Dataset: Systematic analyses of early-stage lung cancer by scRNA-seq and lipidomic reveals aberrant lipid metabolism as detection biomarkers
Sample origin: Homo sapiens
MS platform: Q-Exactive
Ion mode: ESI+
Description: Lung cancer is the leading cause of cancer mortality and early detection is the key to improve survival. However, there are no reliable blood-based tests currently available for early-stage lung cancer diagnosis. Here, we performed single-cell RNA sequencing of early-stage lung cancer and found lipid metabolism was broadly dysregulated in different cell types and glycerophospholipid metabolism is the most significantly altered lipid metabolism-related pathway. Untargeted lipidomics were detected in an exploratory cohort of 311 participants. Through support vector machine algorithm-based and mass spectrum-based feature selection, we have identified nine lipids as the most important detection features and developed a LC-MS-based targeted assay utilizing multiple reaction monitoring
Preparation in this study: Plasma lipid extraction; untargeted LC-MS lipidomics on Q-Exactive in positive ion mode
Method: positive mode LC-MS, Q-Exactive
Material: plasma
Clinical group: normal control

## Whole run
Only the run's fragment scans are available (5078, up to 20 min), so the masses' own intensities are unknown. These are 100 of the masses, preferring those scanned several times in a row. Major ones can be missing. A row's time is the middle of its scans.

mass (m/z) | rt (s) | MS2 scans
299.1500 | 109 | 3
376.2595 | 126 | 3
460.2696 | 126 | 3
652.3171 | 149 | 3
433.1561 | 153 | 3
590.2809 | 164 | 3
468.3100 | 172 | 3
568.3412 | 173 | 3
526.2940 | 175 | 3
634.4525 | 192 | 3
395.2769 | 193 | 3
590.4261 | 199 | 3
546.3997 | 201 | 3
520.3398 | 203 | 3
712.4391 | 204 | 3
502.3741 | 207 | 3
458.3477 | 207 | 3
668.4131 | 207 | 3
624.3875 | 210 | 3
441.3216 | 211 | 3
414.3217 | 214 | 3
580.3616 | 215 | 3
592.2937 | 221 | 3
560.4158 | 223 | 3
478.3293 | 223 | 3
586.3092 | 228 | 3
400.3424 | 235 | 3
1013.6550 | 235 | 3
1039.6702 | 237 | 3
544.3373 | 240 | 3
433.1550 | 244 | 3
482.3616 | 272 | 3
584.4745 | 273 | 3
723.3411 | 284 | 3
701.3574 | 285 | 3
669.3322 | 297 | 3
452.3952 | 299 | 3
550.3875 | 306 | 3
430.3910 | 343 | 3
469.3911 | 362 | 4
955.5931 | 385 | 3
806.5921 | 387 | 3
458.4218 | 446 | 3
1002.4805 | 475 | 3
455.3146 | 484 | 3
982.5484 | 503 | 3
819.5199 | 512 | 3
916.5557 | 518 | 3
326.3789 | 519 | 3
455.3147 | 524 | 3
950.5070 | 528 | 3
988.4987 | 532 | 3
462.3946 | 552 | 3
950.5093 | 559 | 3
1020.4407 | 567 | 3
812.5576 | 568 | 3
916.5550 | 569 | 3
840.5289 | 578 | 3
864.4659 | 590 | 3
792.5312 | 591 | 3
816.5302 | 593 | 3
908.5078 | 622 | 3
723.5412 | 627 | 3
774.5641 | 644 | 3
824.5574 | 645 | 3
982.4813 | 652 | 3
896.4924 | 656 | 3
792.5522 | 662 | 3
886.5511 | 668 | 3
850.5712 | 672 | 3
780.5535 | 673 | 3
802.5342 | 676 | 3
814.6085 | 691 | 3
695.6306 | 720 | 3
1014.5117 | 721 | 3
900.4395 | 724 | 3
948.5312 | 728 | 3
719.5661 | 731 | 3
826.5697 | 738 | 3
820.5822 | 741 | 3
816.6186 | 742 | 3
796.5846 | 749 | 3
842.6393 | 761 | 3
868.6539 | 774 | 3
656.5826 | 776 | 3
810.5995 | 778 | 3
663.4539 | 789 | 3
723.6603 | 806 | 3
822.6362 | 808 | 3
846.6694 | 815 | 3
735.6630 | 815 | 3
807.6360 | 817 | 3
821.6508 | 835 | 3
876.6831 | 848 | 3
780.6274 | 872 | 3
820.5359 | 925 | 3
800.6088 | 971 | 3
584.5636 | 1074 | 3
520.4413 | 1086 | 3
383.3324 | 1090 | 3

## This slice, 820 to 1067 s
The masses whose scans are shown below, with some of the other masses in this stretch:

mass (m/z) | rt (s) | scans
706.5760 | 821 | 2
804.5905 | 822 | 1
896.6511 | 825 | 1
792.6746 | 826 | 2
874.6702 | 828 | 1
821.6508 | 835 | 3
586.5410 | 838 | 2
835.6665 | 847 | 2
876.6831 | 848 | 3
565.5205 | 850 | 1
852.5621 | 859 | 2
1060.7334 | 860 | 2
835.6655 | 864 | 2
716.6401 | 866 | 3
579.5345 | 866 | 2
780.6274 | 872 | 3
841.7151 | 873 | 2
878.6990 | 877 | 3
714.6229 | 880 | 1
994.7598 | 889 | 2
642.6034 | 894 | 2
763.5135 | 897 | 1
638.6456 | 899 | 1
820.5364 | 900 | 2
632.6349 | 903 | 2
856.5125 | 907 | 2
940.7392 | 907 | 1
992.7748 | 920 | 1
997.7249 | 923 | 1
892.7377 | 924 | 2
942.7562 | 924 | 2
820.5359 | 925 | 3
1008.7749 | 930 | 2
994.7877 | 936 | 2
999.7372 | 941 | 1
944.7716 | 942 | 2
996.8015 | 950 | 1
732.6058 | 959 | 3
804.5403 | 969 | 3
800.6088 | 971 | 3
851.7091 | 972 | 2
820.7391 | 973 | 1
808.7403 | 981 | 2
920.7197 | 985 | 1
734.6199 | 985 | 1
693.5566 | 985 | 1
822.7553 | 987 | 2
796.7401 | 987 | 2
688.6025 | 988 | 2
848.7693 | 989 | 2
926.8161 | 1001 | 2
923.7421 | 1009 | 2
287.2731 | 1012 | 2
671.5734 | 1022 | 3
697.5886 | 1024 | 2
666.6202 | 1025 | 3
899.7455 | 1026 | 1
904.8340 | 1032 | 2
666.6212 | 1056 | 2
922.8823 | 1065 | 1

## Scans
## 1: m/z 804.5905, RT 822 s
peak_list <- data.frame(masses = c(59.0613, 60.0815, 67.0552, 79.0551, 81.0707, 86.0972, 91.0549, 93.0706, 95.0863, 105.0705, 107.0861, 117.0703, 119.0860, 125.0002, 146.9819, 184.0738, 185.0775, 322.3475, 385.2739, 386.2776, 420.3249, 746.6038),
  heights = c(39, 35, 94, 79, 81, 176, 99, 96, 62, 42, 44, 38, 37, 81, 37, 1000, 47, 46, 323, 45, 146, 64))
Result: Ion formula C47H83NO7P+; adduct and structure open. (p = 0.99).
Annotated peaks:
- m/z 67.0552 C5H7+
- m/z 79.0551 C6H7+
- m/z 81.0707 C6H9+
- m/z 86.0972 C5H12N+
- m/z 91.0549 C7H7+
- m/z 93.0706 C7H9+
- m/z 95.0863 C7H11+
- m/z 105.0705 C8H9+
- m/z 107.0861 C8H11+
- m/z 125.0002 C2H6O4P+
- m/z 322.3475 C22H44N+

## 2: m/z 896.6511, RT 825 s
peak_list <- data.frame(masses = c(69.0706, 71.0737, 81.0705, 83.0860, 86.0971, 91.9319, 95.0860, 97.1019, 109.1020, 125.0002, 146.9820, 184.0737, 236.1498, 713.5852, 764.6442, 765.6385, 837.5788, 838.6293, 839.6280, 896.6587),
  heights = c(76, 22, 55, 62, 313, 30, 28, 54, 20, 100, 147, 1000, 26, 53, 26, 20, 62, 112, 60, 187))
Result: Ion formula C52H92NNaO7P+; adduct and structure open. This ion alone may not settle the call. (p = 0.92).
Annotated peaks:
- m/z 69.0706 C5H9+
- m/z 81.0705 C6H9+
- m/z 83.0860 C6H11+
- m/z 86.0971 C5H12N+
- m/z 97.1019 C7H13+
- m/z 146.9820 C2H5NaO4P+
- m/z 837.5788 C49H83NaO7P+
- m/z 839.6280 C50H89NaO6P+
- m/z 896.6587 precursor

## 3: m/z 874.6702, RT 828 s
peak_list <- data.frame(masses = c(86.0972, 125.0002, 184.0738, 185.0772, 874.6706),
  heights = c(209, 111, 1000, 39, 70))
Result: [M+H]+ of PC O-44:7, C52H92NO7P (rule-based lipid annotation).
Annotated peaks:
- m/z 86.0972 C5H12N+
- m/z 125.0002 C2H6O4P+
- m/z 874.6706 precursor

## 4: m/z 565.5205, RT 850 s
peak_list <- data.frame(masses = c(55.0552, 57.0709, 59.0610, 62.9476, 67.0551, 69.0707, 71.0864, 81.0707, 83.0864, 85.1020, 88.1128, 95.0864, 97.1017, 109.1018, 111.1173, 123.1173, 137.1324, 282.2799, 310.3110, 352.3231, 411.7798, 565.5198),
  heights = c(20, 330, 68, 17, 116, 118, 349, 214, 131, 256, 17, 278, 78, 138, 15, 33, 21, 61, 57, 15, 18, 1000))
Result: Ion formula C36H69O4+; adduct and structure open. (p = 0.93).
Annotated peaks:
- m/z 55.0552 C4H7+
- m/z 57.0709 C4H9+
- m/z 67.0551 C5H7+
- m/z 69.0707 C5H9+
- m/z 71.0864 C5H11+
- m/z 81.0707 C6H9+
- m/z 83.0864 C6H11+
- m/z 85.1020 C6H13+
- m/z 95.0864 C7H11+
- m/z 97.1017 C7H13+
- m/z 109.1018 C8H13+
- m/z 111.1173 C8H15+
- m/z 123.1173 C9H15+
- m/z 137.1324 C10H17+
- m/z 565.5198 precursor

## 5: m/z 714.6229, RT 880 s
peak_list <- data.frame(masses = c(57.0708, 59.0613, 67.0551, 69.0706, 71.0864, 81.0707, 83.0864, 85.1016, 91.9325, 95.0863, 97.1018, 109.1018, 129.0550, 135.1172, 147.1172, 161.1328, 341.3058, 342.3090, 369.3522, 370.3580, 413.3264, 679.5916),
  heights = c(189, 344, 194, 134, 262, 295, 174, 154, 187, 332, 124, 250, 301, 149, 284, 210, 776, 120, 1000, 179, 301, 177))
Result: Level 4: C49H80NO2+.
Annotated peaks:
- m/z 57.0708 C4H9+
- m/z 67.0551 C5H7+
- m/z 69.0706 C5H9+
- m/z 71.0864 C5H11+
- m/z 81.0707 C6H9+
- m/z 83.0864 C6H11+
- m/z 85.1016 C6H13+
- m/z 95.0863 C7H11+
- m/z 97.1018 C7H13+
- m/z 109.1018 C8H13+
- m/z 135.1172 C10H15+
- m/z 147.1172 C11H15+
- m/z 161.1328 C12H17+
- m/z 369.3522 C27H45+
- m/z 413.3264 C31H41+

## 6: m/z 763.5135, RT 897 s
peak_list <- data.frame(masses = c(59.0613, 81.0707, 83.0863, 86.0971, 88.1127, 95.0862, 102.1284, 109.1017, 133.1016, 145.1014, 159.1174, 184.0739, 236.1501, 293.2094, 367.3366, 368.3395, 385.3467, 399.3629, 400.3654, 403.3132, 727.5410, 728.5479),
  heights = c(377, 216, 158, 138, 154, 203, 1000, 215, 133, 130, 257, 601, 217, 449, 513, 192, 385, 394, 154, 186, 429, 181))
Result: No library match. Formula: undetermined. Mass differences fit HCl to 727.5410. Low-mass fragments fit 109.1017 C8H13+, 102.1284 C6H16N+, 95.0862 C7H11+, 88.1127 C5H14N+, 86.0971 C5H12N+, 83.0863 C6H11+, 81.0707 C6H9+, 59.0613 C2H7N2+.

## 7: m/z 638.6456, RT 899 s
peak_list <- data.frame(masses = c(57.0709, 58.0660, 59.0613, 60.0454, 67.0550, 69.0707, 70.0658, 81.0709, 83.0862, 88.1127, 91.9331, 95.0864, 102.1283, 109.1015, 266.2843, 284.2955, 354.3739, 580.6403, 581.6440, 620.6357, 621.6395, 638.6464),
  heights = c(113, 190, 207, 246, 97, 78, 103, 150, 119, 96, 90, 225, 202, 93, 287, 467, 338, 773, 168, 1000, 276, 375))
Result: C41H84NO3+; most likely C41H83NO3 as [M+H]+. No structure assigned. (p = 0.99).
Annotated peaks:
- m/z 57.0709 C4H9+
- m/z 58.0660 C3H8N+
- m/z 60.0454 C2H6NO+
- m/z 67.0550 C5H7+
- m/z 69.0707 C5H9+
- m/z 70.0658 C4H8N+
- m/z 81.0709 C6H9+
- m/z 83.0862 C6H11+
- m/z 88.1127 C5H14N+
- m/z 95.0864 C7H11+
- m/z 102.1283 C6H16N+
- m/z 109.1015 C8H13+
- m/z 266.2843 C18H36N+
- m/z 284.2955 C18H38NO+
- m/z 354.3739 C23H48NO+
- m/z 580.6403 C39H82NO+
- m/z 620.6357 C41H82NO2+
- m/z 638.6464 precursor

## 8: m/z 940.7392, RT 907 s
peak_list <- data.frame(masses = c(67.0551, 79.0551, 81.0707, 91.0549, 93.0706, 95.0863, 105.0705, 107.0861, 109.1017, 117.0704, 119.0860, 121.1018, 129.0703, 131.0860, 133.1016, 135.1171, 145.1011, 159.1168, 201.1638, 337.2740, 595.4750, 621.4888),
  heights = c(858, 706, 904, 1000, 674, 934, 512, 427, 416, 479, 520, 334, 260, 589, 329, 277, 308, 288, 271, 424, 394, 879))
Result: Ion formula C61H98NO6+; adduct and structure open. (p = 1.00).
Annotated peaks:
- m/z 67.0551 C5H7+
- m/z 79.0551 C6H7+
- m/z 81.0707 C6H9+
- m/z 91.0549 C7H7+
- m/z 93.0706 C7H9+
- m/z 95.0863 C7H11+
- m/z 105.0705 C8H9+
- m/z 107.0861 C8H11+
- m/z 109.1017 C8H13+
- m/z 117.0704 C9H9+
- m/z 119.0860 C9H11+
- m/z 121.1018 C9H13+
- m/z 129.0703 C10H9+
- m/z 131.0860 C10H11+
- m/z 133.1016 C10H13+
- m/z 135.1171 C10H15+
- m/z 145.1011 C11H13+
- m/z 159.1168 C12H15+
- m/z 201.1638 C15H21+
- m/z 337.2740 C21H37O3+
- m/z 595.4750 C39H63O4+
- m/z 621.4888 C41H65O4+

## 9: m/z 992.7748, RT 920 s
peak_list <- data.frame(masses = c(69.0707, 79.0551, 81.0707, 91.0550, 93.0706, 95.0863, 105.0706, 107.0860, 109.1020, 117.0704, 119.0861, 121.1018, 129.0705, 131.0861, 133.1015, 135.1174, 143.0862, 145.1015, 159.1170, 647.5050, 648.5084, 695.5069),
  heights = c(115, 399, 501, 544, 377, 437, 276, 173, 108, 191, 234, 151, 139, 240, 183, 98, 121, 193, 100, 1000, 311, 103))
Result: Ion formula C65H102NO6+; adduct and structure open. (p = 1.00). Likely class: Glycerolipids.
Annotated peaks:
- m/z 69.0707 C5H9+
- m/z 79.0551 C6H7+
- m/z 81.0707 C6H9+
- m/z 91.0550 C7H7+
- m/z 93.0706 C7H9+
- m/z 95.0863 C7H11+
- m/z 105.0706 C8H9+
- m/z 107.0860 C8H11+
- m/z 109.1020 C8H13+
- m/z 117.0704 C9H9+
- m/z 119.0861 C9H11+
- m/z 121.1018 C9H13+
- m/z 129.0705 C10H9+
- m/z 131.0861 C10H11+
- m/z 133.1015 C10H13+
- m/z 135.1174 C10H15+
- m/z 143.0862 C11H11+
- m/z 145.1015 C11H13+
- m/z 159.1170 C12H15+
- m/z 647.5050 C43H67O4+
- m/z 695.5069 C47H67O4+

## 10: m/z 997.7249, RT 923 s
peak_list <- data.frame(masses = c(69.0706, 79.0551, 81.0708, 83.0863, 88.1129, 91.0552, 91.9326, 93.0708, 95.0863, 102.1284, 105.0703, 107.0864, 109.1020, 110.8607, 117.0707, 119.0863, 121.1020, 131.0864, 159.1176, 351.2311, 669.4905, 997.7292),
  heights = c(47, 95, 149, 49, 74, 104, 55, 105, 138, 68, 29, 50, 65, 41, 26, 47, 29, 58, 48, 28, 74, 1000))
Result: Tentative composition C65H98NaO6+.
Annotated peaks:
- m/z 69.0706 C5H9+
- m/z 79.0551 C6H7+
- m/z 81.0708 C6H9+
- m/z 83.0863 C6H11+
- m/z 91.0552 C7H7+
- m/z 93.0708 C7H9+
- m/z 95.0863 C7H11+
- m/z 105.0703 C8H9+
- m/z 107.0864 C8H11+
- m/z 109.1020 C8H13+
- m/z 117.0707 C9H9+
- m/z 119.0863 C9H11+
- m/z 121.1020 C9H13+
- m/z 131.0864 C10H11+
- m/z 159.1176 C12H15+
- m/z 997.7292 precursor

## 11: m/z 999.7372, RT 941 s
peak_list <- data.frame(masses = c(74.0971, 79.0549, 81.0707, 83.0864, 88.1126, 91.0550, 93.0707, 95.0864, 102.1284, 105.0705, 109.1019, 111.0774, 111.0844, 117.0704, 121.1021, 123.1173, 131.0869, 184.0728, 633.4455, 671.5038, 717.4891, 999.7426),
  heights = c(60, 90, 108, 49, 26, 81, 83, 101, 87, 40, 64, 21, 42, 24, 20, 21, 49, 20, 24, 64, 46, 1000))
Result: Tentative composition C65H100NaO6+.
Annotated peaks:
- m/z 79.0549 C6H7+
- m/z 81.0707 C6H9+
- m/z 83.0864 C6H11+
- m/z 91.0550 C7H7+
- m/z 93.0707 C7H9+
- m/z 95.0864 C7H11+
- m/z 105.0705 C8H9+
- m/z 109.1019 C8H13+
- m/z 111.0774 C5H12NaO+
- m/z 117.0704 C9H9+
- m/z 121.1021 C9H13+
- m/z 123.1173 C9H15+
- m/z 131.0869 C10H11+
- m/z 999.7426 precursor

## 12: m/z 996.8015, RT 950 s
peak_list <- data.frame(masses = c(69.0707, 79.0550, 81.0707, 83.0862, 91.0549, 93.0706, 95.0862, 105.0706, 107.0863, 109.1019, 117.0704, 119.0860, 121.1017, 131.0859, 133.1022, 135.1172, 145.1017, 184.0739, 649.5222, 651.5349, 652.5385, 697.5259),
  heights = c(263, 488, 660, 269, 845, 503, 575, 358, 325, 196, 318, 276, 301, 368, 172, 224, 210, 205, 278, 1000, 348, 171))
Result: Ion formula C65H106NO6+; adduct and structure open. (p = 1.00).
Annotated peaks:
- m/z 69.0707 C5H9+
- m/z 79.0550 C6H7+
- m/z 81.0707 C6H9+
- m/z 83.0862 C6H11+
- m/z 91.0549 C7H7+
- m/z 93.0706 C7H9+
- m/z 95.0862 C7H11+
- m/z 105.0706 C8H9+
- m/z 107.0863 C8H11+
- m/z 109.1019 C8H13+
- m/z 117.0704 C9H9+
- m/z 119.0860 C9H11+
- m/z 121.1017 C9H13+
- m/z 131.0859 C10H11+
- m/z 133.1022 C10H13+
- m/z 135.1172 C10H15+
- m/z 145.1017 C11H13+
- m/z 649.5222 C43H69O4+
- m/z 651.5349 C43H71O4+
- m/z 697.5259 C47H69O4+

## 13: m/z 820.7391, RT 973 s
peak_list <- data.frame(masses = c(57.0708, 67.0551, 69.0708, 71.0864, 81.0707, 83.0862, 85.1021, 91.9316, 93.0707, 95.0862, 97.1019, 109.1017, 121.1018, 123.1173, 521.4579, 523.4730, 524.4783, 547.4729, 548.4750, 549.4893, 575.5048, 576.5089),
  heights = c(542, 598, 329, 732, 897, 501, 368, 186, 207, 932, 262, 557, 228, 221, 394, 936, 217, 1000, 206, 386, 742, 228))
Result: Ion formula C51H98NO6+; adduct and structure open. (p = 1.00).
Annotated peaks:
- m/z 57.0708 C4H9+
- m/z 67.0551 C5H7+
- m/z 69.0708 C5H9+
- m/z 71.0864 C5H11+
- m/z 81.0707 C6H9+
- m/z 83.0862 C6H11+
- m/z 85.1021 C6H13+
- m/z 93.0707 C7H9+
- m/z 95.0862 C7H11+
- m/z 97.1019 C7H13+
- m/z 109.1017 C8H13+
- m/z 121.1018 C9H13+
- m/z 123.1173 C9H15+
- m/z 521.4579 C33H61O4+
- m/z 523.4730 C33H63O4+
- m/z 547.4729 C35H63O4+
- m/z 549.4893 C35H65O4+
- m/z 575.5048 C37H67O4+

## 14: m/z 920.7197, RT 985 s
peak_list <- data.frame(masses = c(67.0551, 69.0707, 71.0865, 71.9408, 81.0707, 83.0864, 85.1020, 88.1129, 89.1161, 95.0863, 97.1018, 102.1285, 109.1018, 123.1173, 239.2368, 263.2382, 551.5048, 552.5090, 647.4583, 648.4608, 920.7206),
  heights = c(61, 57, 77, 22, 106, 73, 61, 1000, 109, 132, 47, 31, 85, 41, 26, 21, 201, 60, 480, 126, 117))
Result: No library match. Formula: undetermined. Low-mass fragments fit 109.1018 C8H13+, 95.0863 C7H11+, 88.1129 C5H14N+, 85.1020 C6H13+, 83.0864 C6H11+, 81.0707 C6H9+, 71.0865 C5H11+, 69.0707 C5H9+, 67.0551 C5H7+.

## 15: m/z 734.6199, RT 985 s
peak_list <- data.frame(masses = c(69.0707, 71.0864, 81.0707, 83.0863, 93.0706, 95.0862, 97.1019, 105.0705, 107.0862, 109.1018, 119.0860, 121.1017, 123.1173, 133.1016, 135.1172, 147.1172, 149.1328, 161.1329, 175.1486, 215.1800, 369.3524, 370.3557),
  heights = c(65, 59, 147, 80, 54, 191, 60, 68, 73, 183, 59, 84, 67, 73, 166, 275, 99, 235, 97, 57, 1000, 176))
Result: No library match. Formula: undetermined. Low-mass fragments fit 121.1017 C9H13+, 109.1018 C8H13+, 107.0862 C8H11+, 105.0705 C8H9+, 97.1019 C7H13+, 95.0862 C7H11+, 93.0706 C7H9+, 83.0863 C6H11+, 81.0707 C6H9+, 71.0864 C5H11+, 69.0707 C5H9+.

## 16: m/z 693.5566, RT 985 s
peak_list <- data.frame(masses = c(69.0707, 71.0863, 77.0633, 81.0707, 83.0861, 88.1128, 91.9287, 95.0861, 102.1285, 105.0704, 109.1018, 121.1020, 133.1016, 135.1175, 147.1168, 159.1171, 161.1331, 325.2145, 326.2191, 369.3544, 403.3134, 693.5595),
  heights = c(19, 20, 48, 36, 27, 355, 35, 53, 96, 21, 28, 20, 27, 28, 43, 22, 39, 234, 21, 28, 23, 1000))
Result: Tentative composition C47H74NaO2+.

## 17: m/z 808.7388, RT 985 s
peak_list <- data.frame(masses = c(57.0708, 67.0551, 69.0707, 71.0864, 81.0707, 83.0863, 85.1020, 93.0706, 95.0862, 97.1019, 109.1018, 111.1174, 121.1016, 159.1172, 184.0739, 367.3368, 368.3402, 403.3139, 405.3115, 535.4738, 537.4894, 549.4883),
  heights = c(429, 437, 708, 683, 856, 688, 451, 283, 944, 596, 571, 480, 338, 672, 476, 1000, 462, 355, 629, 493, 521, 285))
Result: Formula only (level 4): ion C50H98NO6+; adduct uncertain.
Annotated peaks:
- m/z 57.0708 C4H9+
- m/z 67.0551 C5H7+
- m/z 69.0707 C5H9+
- m/z 71.0864 C5H11+
- m/z 81.0707 C6H9+
- m/z 83.0863 C6H11+
- m/z 85.1020 C6H13+
- m/z 93.0706 C7H9+
- m/z 95.0862 C7H11+
- m/z 97.1019 C7H13+
- m/z 109.1018 C8H13+
- m/z 111.1174 C8H15+
- m/z 121.1016 C9H13+
- m/z 159.1172 C12H15+
- m/z 367.3368 C27H43+
- m/z 535.4738 C34H63O4+
- m/z 537.4894 C34H65O4+
- m/z 549.4883 C35H65O4+

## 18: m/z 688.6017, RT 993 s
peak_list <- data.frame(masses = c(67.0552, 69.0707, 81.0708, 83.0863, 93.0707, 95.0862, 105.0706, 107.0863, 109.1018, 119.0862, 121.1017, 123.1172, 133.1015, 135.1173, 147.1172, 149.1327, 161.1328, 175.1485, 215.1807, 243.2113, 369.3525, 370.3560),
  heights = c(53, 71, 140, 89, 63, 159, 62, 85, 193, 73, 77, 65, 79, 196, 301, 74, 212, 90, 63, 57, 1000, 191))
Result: Fragments are those of a cholesteryl ester. Mass fits CE 20:5, C47H74O2, as [M+NH4]+.
Annotated peaks:
- m/z 67.0552 C5H7+
- m/z 69.0707 C5H9+
- m/z 81.0708 C6H9+
- m/z 83.0863 C6H11+
- m/z 93.0707 C7H9+
- m/z 95.0862 C7H11+
- m/z 105.0706 C8H9+
- m/z 107.0863 C8H11+
- m/z 109.1018 C8H13+
- m/z 119.0862 C9H11+
- m/z 121.1017 C9H13+
- m/z 123.1172 C9H15+
- m/z 133.1015 C10H13+
- m/z 135.1173 C10H15+
- m/z 147.1172 C11H15+
- m/z 149.1327 C11H17+
- m/z 161.1328 C12H17+
- m/z 175.1485 C13H19+
- m/z 215.1807 C16H23+
- m/z 243.2113 C18H27+
- m/z 369.3525 C27H45+

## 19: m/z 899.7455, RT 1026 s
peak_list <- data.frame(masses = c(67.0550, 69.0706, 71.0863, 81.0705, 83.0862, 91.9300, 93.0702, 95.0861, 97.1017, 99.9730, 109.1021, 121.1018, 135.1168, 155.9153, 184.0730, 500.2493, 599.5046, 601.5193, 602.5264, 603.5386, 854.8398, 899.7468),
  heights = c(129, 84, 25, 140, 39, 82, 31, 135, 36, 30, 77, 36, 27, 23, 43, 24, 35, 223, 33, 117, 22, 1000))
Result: Tentative composition C55H104KO6+.
Annotated peaks:
- m/z 67.0550 C5H7+
- m/z 69.0706 C5H9+
- m/z 71.0863 C5H11+
- m/z 81.0705 C6H9+
- m/z 83.0862 C6H11+
- m/z 93.0702 C7H9+
- m/z 95.0861 C7H11+
- m/z 97.1017 C7H13+
- m/z 109.1021 C8H13+
- m/z 121.1018 C9H13+
- m/z 135.1168 C10H15+
- m/z 601.5193 C39H69O4+
- m/z 603.5386 C39H71O4+
- m/z 899.7468 precursor

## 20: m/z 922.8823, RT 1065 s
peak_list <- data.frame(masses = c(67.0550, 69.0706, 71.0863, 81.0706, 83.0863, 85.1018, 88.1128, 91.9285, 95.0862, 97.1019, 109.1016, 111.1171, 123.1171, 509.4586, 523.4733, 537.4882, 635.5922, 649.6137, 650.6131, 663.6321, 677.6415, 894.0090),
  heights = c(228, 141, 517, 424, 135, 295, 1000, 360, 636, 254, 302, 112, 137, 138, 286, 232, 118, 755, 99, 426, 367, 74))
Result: Ion formula C58H116NO6+; adduct and structure open. (p = 0.98).
Annotated peaks:
- m/z 67.0550 C5H7+
- m/z 69.0706 C5H9+
- m/z 71.0863 C5H11+
- m/z 81.0706 C6H9+
- m/z 83.0863 C6H11+
- m/z 85.1018 C6H13+
- m/z 95.0862 C7H11+
- m/z 97.1019 C7H13+
- m/z 109.1016 C8H13+
- m/z 111.1171 C8H15+
- m/z 123.1171 C9H15+
- m/z 509.4586 C32H61O4+
- m/z 523.4733 C33H63O4+
- m/z 537.4882 C34H65O4+
- m/z 649.6137 C42H81O4+
- m/z 650.6131 C41H80NO4+
- m/z 663.6321 C43H83O4+

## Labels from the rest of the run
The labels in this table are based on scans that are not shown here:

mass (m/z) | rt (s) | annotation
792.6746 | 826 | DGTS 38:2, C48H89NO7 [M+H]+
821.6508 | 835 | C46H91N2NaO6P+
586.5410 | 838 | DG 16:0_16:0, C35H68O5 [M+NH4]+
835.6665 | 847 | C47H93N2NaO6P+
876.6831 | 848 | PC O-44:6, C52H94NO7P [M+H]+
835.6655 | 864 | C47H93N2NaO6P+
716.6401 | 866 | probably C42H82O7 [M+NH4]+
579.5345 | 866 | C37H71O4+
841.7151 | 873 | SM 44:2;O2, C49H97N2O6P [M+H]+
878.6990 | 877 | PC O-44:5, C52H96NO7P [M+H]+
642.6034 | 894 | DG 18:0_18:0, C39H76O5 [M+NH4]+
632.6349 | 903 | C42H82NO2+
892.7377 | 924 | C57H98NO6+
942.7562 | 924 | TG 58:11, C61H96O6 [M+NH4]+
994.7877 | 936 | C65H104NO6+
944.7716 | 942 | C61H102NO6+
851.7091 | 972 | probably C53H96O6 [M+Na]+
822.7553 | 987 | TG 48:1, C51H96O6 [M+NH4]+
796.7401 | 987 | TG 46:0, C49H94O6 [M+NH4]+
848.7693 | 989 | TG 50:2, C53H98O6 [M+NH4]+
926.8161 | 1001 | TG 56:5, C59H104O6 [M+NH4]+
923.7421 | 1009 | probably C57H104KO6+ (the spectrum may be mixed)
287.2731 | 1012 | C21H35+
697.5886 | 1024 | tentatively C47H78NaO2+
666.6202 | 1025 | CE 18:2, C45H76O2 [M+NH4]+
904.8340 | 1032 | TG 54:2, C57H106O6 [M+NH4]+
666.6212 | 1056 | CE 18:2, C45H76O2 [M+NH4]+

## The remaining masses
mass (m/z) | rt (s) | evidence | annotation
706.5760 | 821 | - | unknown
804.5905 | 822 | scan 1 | C47H83NO7P+
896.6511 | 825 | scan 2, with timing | probably [M+Na]+ of the molecule that gives 874.6702 (PC O-44:7)
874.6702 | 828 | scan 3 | PC O-44:7, C52H92NO7P [M+H]+
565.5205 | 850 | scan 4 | C36H69O4+
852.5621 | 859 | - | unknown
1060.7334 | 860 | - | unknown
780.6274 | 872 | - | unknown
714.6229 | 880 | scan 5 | C49H80NO2+
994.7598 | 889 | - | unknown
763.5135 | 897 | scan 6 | unknown
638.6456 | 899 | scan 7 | probably C41H83NO3 [M+H]+
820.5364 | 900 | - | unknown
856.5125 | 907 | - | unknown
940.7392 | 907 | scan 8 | C61H98NO6+
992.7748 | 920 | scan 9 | C65H102NO6+
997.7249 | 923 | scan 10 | tentatively C65H98NaO6+
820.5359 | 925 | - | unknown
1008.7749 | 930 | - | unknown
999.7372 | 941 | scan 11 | tentatively C65H100NaO6+
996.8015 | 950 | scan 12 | C65H106NO6+
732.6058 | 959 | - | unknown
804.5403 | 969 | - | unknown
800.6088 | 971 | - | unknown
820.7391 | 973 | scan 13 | C51H98NO6+
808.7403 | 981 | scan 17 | C50H98NO6+
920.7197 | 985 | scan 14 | unknown
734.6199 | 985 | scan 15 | unknown
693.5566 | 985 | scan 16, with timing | probably [M+Na]+ of the molecule that gives 688.6025 (CE 20:5)
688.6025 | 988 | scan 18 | CE 20:5, C47H74O2 [M+NH4]+
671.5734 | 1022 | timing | probably [M+Na]+ of the molecule that gives 666.6202 (CE 18:2)
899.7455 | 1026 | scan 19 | tentatively C55H104KO6+
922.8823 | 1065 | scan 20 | C58H116NO6+

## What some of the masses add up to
- At 828 s, 2 masses probably come from one molecule, PC O-44:7 (C52H92NO7P): 874.6702 [M+H]+ and 896.6511 [M+Na]+.
- At 988 s, 2 masses probably come from one molecule, CE 20:5 (C47H74O2): 688.6025 [M+NH4]+ and 693.5566 [M+Na]+.
- At 1025 s, 2 masses probably come from one molecule, CE 18:2 (C45H76O2): 666.6202 [M+NH4]+ and 671.5734 [M+Na]+.